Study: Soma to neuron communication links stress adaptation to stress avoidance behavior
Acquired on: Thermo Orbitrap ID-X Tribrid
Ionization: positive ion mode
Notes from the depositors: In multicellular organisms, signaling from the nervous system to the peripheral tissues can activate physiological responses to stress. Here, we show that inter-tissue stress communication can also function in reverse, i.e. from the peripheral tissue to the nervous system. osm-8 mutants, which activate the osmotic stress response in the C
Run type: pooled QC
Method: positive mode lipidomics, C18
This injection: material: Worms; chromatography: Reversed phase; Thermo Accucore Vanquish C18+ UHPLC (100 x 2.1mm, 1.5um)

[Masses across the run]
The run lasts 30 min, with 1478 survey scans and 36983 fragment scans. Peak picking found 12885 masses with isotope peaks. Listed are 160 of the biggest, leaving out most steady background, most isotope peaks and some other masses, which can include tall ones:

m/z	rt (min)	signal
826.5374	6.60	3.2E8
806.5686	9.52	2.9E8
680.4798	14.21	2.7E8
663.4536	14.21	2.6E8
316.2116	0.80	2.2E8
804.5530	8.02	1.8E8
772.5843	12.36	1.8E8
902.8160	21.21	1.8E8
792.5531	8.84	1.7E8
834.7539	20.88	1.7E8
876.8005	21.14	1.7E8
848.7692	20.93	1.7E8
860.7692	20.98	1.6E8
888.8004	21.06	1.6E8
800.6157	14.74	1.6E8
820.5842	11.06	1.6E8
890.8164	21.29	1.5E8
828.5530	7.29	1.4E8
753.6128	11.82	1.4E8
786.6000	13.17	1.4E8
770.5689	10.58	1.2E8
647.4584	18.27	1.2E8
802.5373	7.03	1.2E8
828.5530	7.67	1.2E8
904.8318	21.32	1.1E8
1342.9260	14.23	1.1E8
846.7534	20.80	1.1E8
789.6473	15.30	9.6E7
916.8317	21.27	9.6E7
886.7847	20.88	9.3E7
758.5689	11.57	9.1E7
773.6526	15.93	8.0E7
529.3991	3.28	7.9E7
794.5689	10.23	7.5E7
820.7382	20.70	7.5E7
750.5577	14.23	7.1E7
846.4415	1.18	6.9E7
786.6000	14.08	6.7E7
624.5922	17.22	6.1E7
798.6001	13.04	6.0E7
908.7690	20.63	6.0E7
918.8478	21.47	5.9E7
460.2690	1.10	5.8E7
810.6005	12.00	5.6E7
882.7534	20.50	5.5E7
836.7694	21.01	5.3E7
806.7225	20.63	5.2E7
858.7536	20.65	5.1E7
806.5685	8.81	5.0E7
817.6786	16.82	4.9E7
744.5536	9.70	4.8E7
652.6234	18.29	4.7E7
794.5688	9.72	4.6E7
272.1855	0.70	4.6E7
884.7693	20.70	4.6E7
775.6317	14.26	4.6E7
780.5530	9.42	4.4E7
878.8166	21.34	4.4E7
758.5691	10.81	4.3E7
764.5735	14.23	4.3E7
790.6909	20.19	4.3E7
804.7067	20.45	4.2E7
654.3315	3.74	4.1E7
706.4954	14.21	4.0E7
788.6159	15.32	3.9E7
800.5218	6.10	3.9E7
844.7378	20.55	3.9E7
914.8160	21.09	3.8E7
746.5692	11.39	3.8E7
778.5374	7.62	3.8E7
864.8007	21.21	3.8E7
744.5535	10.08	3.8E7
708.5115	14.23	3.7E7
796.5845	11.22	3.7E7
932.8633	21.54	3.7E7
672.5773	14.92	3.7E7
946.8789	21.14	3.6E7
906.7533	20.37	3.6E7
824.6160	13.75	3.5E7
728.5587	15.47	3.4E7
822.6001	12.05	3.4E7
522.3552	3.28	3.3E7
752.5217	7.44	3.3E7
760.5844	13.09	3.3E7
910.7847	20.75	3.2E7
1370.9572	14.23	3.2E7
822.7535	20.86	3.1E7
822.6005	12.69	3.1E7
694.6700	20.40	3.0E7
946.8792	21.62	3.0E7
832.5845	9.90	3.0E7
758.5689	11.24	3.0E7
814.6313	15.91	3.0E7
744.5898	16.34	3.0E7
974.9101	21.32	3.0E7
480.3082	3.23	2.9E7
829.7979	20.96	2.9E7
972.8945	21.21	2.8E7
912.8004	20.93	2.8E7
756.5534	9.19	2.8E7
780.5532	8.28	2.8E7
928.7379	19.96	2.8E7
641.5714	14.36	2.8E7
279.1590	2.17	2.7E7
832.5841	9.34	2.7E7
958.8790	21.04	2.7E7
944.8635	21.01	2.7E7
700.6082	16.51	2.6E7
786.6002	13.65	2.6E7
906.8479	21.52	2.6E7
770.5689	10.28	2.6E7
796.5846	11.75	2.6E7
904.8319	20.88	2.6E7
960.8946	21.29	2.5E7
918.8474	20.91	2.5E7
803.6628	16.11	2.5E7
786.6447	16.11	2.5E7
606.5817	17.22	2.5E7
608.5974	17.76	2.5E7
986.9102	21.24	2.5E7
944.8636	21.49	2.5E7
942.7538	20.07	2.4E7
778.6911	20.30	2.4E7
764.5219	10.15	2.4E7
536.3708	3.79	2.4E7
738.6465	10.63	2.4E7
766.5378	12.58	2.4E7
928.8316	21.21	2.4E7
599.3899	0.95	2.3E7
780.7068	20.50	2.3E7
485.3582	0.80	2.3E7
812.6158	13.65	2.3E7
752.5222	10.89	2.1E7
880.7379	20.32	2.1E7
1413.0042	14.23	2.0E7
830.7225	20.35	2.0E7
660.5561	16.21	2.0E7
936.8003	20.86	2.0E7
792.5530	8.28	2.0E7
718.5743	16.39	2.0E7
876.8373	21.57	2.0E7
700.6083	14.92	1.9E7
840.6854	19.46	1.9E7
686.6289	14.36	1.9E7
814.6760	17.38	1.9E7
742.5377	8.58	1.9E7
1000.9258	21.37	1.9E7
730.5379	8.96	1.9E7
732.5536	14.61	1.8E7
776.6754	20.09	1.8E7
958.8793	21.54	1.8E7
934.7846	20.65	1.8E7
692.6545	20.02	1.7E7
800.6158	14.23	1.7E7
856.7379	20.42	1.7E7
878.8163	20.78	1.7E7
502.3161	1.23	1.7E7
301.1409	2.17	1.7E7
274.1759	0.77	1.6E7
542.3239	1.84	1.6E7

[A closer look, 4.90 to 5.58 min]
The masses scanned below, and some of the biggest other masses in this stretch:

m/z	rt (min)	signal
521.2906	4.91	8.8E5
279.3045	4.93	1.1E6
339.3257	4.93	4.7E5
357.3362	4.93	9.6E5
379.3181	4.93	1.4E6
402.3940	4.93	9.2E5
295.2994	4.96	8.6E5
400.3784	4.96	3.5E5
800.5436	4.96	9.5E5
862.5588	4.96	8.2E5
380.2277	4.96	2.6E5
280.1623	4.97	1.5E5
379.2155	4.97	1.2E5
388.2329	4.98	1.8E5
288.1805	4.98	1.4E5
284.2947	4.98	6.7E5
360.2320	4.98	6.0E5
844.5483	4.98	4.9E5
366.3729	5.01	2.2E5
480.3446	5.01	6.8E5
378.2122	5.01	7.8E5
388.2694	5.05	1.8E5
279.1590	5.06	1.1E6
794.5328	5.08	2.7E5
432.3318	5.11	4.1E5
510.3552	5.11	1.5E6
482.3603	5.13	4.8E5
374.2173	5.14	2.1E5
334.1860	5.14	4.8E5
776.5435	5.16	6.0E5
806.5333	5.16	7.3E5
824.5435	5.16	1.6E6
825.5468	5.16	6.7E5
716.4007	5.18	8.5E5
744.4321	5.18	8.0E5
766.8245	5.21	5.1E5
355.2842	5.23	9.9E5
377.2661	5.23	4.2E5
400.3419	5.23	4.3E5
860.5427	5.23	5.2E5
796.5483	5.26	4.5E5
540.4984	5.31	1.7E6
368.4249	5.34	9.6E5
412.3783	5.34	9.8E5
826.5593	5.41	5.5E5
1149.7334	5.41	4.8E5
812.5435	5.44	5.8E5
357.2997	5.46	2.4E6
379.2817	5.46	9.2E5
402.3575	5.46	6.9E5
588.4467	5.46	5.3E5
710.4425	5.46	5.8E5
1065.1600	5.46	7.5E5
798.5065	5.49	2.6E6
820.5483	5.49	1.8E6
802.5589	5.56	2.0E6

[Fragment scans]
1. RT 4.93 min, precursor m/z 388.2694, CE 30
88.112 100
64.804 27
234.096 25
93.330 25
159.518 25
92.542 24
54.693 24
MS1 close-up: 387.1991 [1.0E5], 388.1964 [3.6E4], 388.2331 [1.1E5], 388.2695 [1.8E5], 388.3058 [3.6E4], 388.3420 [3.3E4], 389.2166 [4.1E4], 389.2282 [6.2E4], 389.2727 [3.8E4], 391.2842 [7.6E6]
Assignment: Ion formula probably C20H38NO6+. A better scan would help confirm this. Some main peaks are unassigned, so the spectrum may be mixed. The spectrum may be mixed.

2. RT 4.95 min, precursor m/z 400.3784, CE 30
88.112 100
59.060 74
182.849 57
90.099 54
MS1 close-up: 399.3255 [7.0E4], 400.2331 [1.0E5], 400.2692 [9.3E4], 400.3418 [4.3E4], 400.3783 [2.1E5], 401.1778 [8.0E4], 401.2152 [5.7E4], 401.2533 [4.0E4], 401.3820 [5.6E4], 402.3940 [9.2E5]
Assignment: Composition C24H50NO3+; not identified further. Some main peaks are unassigned, so the spectrum may be mixed. The spectrum may be mixed.

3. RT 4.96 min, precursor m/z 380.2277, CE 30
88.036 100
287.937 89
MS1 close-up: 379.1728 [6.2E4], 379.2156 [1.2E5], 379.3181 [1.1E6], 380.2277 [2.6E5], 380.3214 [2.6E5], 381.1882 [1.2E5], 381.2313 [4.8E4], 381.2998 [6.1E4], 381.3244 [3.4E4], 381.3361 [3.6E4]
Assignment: Ion formula probably C17H34NO8+. Another ion of the same compound would help confirm this. The spectrum may be mixed.

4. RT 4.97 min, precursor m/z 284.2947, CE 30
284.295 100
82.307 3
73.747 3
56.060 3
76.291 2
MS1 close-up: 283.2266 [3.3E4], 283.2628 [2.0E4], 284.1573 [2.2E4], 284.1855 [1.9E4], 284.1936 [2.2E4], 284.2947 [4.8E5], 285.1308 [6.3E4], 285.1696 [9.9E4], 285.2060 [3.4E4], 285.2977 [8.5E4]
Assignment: Ion formula probably C18H38NO+. A better scan would help confirm this.

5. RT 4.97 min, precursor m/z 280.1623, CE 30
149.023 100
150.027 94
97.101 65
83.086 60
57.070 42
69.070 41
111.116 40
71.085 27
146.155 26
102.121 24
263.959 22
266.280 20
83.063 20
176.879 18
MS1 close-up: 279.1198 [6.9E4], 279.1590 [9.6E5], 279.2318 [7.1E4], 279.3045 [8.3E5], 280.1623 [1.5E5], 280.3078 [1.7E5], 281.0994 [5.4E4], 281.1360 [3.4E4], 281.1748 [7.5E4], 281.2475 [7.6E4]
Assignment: Composition C16H23O4+; not identified further. Confidence 0.98. Likely class: Benzene and substituted derivatives. What was isolated is the M+1 isotope of that ion. The spectrum may be mixed.

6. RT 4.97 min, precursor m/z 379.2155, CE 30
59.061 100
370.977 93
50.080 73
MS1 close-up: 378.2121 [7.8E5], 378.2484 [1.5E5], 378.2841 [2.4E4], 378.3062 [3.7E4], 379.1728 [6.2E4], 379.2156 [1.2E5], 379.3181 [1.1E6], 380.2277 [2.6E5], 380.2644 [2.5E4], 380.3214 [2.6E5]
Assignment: Ion formula probably C17H32NO8+. What was isolated is the M+1 isotope of that ion. The spectrum may be mixed.

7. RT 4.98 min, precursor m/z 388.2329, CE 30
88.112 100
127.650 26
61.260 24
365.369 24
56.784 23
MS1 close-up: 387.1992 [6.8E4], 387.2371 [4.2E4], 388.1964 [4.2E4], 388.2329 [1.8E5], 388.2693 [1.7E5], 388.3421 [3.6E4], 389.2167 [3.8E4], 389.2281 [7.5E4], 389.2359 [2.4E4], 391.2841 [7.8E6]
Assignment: Ion formula probably C19H34NO7+. A better scan would help confirm this. Confidence 0.83. The spectrum may be mixed.
Annotated peaks: 88.112 C5H14N+

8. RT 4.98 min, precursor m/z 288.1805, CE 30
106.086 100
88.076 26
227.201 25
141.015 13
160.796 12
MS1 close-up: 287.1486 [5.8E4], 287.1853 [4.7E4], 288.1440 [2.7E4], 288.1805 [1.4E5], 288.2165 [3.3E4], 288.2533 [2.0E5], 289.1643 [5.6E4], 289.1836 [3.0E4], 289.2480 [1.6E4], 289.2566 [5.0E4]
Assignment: Composition C14H26NO5+; not identified further. A better scan would help confirm this. Confidence 0.90. The spectrum may be mixed.
Annotated peaks: 106.086 C4H12NO2+ | 88.076 C4H10NO+

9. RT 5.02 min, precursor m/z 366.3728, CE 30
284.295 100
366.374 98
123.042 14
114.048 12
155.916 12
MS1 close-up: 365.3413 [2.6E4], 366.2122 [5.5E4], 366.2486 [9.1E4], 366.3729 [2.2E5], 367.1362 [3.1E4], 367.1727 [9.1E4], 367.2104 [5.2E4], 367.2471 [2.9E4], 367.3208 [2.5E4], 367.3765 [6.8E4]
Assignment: Composition C24H48NO+; not identified further. Confidence 0.96.
Annotated peaks: 366.374 precursor | 284.295 C18H38NO+

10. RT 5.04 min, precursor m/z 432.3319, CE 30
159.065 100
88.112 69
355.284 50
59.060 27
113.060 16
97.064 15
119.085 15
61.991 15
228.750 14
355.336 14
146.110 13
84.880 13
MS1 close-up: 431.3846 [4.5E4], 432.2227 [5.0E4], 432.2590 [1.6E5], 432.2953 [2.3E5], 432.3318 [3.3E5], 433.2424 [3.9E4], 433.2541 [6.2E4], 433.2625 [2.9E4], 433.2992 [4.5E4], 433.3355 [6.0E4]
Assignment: Composition C23H46NO6+; not identified further. Confidence 0.98.
Annotated peaks: 355.284 C21H39O4+ | 159.065 C7H11O4+ | 119.085 C9H11+ | 113.060 C6H9O2+ | 97.064 C6H9O+

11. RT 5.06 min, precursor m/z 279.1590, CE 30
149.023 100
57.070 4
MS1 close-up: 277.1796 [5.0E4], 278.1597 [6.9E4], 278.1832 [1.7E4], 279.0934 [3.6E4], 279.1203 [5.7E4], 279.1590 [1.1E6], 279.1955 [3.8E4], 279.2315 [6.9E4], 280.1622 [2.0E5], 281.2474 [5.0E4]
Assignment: Likely formula C16H22O4 ([M+H]+, ion C16H23O4+). Confidence 0.73. Likely class: Benzene and substituted derivatives.
Chance of each structure for C16H22O4 [M+H]+: 0.26 Dibutyl phthalate, CCCCOC(=O)c1ccccc1C(=O)OCCCC | 0.09 Diisobutyl phthalate, CC(C)COC(=O)c1ccccc1C(=O)OCC(C)C | 0.05 Octyl hydrogen phthalate, CCCCCCCCOC(=O)c1ccccc1C(=O)O | 0.60 not listed
Annotated peaks: 149.023 C8H5O3+ | 57.070 C4H9+

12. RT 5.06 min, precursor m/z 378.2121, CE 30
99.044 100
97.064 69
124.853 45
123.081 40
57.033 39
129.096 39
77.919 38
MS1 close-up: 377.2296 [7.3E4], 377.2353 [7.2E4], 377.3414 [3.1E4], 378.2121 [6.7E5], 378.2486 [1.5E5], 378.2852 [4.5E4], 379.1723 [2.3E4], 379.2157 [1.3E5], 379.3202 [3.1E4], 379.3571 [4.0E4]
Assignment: Likely formula C17H28O8 ([M+NH4]+, ion C17H32NO8+). A better scan would help confirm this. Confidence 0.86.
Chance of each structure for C17H28O8 [M+NH4]+: 0.34 C(OCC(COCC1CO1)(COCC1CO1)COCC1CO1)C1CO1 | 0.05 CCC(=O)OCC(COC(=O)CC)(COC(=O)CC)COC(=O)CC | 0.61 not listed
Annotated peaks: 123.081 C8H11O+ | 99.044 C5H7O2+ | 97.064 C6H9O+ | 57.033 C3H5O+

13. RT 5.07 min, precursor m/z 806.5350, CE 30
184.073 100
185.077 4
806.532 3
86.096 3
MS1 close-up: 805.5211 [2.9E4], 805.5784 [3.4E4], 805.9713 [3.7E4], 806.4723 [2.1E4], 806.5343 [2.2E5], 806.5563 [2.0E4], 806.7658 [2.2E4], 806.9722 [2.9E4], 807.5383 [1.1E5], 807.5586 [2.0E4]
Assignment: Ion formula probably C45H77NO9P+. Confidence 0.64.
Annotated peaks: 806.532 precursor | 184.073 C5H15NO4P+

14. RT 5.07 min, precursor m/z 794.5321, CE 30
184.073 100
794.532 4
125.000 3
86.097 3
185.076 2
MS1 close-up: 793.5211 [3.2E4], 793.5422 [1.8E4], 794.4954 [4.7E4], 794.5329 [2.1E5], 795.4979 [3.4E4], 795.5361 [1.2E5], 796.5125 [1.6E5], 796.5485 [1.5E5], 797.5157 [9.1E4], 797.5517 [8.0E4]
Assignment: Probably PC 36:6;O, C44H76NO9P, as [M+H]+. Confidence 0.87.
Annotated peaks: 794.532 precursor | 184.073 C5H15NO4P+

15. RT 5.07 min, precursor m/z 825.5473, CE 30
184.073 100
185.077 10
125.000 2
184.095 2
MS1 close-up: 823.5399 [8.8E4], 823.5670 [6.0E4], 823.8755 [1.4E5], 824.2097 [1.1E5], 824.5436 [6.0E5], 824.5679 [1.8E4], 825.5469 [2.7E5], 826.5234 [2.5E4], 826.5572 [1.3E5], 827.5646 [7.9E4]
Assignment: Composition C45H79NO10P+; not identified further. What was isolated is the M+1 isotope of that ion. Confidence 0.98.

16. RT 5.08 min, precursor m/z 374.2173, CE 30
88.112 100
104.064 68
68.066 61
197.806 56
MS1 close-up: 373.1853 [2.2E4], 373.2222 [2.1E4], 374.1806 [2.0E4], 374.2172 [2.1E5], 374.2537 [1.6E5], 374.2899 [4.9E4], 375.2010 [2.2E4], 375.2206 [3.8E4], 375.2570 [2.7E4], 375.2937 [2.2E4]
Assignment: Ion formula probably C18H32NO7+. A better scan would help confirm this. Some main peaks are unassigned, so the spectrum may be mixed. The spectrum may be mixed.

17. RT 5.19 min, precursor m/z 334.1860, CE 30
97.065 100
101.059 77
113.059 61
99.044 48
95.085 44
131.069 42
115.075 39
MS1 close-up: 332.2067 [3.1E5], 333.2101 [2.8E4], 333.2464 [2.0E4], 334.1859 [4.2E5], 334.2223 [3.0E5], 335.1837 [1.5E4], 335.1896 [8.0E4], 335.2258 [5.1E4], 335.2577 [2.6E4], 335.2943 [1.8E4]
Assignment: Composition C15H28NO7+; not identified further. Confidence 0.97.
Annotated peaks: 115.075 C6H11O2+ | 113.059 C6H9O2+ | 101.059 C5H9O2+ | 99.044 C5H7O2+ | 97.065 C6H9O+ | 95.085 C7H11+

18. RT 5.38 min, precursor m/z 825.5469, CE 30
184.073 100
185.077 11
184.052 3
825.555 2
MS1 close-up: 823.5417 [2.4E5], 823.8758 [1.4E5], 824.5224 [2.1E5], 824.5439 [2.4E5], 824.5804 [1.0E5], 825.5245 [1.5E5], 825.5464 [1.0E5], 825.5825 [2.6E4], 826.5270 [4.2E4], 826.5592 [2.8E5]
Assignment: Composition C45H79NO10P+; not identified further. What was isolated is the M+1 isotope of that ion. Confidence 0.98. The spectrum may be mixed.

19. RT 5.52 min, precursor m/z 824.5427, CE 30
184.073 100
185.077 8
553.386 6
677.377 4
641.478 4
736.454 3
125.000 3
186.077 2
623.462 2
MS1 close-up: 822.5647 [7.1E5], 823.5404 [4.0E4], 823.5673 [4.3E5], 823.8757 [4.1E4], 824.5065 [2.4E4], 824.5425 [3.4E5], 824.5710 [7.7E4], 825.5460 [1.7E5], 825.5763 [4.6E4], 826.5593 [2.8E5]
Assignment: Composition C45H79NO10P+; not identified further. Confidence 1.00.
Annotated peaks: 553.386 C28H58O8P+ | 184.073 C5H15NO4P+

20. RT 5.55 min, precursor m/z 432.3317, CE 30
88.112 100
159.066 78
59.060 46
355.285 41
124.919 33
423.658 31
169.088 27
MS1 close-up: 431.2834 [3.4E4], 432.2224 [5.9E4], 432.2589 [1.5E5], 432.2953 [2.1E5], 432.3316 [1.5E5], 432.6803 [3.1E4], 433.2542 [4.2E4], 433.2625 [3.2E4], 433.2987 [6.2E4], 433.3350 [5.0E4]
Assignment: Composition C23H46NO6+; not identified further. Confidence 0.98.
Annotated peaks: 169.088 C12H11N+• | 159.066 C7H11O4+

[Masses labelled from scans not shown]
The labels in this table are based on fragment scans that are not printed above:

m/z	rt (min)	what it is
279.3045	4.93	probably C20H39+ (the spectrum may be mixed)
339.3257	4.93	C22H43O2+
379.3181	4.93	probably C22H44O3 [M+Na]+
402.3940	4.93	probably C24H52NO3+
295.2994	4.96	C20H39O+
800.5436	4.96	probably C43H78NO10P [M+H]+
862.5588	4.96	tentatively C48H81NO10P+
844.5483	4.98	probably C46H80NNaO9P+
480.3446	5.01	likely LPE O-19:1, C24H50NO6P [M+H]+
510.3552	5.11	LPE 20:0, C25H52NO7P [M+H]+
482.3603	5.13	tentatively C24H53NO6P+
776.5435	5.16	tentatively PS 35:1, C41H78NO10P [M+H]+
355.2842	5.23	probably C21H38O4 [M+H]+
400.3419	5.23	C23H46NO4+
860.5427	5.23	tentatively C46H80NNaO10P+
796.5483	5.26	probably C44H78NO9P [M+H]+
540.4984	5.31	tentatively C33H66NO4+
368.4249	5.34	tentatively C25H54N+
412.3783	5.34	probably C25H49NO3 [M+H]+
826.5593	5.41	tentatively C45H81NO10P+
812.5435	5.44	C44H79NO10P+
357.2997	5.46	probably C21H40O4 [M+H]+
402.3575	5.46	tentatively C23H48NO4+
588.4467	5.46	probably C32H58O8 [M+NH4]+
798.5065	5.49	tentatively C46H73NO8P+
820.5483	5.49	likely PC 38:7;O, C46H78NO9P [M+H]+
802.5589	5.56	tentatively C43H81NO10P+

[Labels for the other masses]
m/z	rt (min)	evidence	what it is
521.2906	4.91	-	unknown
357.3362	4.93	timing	probably [M+H]+ of the molecule that gives 379.3181 (C22H44O3)
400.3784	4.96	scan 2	probably C24H50NO3+ (the spectrum may be mixed)
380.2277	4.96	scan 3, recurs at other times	tentatively C17H34NO8+ (the spectrum may be mixed) (perhaps background, or a peak's tail)
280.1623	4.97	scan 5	perhaps an isotope peak of C16H23O4+
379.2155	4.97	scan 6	perhaps an isotope peak of C17H32NO8+
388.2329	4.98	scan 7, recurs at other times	tentatively C19H34NO7+ (the spectrum may be mixed) (perhaps background, or a peak's tail)
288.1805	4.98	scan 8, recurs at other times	probably C14H26NO5+ (the spectrum may be mixed) (perhaps background, or a peak's tail)
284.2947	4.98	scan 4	tentatively C18H38NO+
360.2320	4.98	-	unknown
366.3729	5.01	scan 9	C24H48NO+
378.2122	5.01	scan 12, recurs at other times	probably C17H28O8 [M+NH4]+ (perhaps background, or a peak's tail)
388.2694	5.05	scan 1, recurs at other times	tentatively C20H38NO6+ (the spectrum may be mixed) (perhaps background, or a peak's tail)
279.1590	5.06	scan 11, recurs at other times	probably C16H22O4 [M+H]+ (perhaps background, or a peak's tail)
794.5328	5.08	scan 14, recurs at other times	likely PC 36:6;O, C44H76NO9P [M+H]+ (perhaps background, or a peak's tail)
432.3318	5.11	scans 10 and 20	C23H46NO6+
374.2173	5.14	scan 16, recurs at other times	tentatively C18H32NO7+ (the spectrum may be mixed) (perhaps background, or a peak's tail)
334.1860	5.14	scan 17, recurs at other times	C15H28NO7+ (perhaps background, or a peak's tail)
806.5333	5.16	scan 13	tentatively C45H77NO9P+
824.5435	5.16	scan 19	C45H79NO10P+
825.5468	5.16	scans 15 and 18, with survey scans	probably an isotope peak of 824.5435
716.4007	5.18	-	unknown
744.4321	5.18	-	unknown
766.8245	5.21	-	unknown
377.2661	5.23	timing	probably [M+Na]+ of the molecule that gives 355.2842 (C21H38O4)
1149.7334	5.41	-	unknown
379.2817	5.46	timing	probably [M+Na]+ of the molecule that gives 357.2997 (C21H40O4)
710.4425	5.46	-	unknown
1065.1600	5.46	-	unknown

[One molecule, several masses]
- At 4.93 min, 2 masses probably come from one molecule, C22H44O3: 379.3181 [M+Na]+ and 357.3362 [M+H]+.
- At 5.23 min, 2 masses probably come from one molecule, C21H38O4: 355.2842 [M+H]+ and 377.2661 [M+Na]+.
- At 5.46 min, 2 masses probably come from one molecule, C21H40O4: 357.2997 [M+H]+ and 379.2817 [M+Na]+.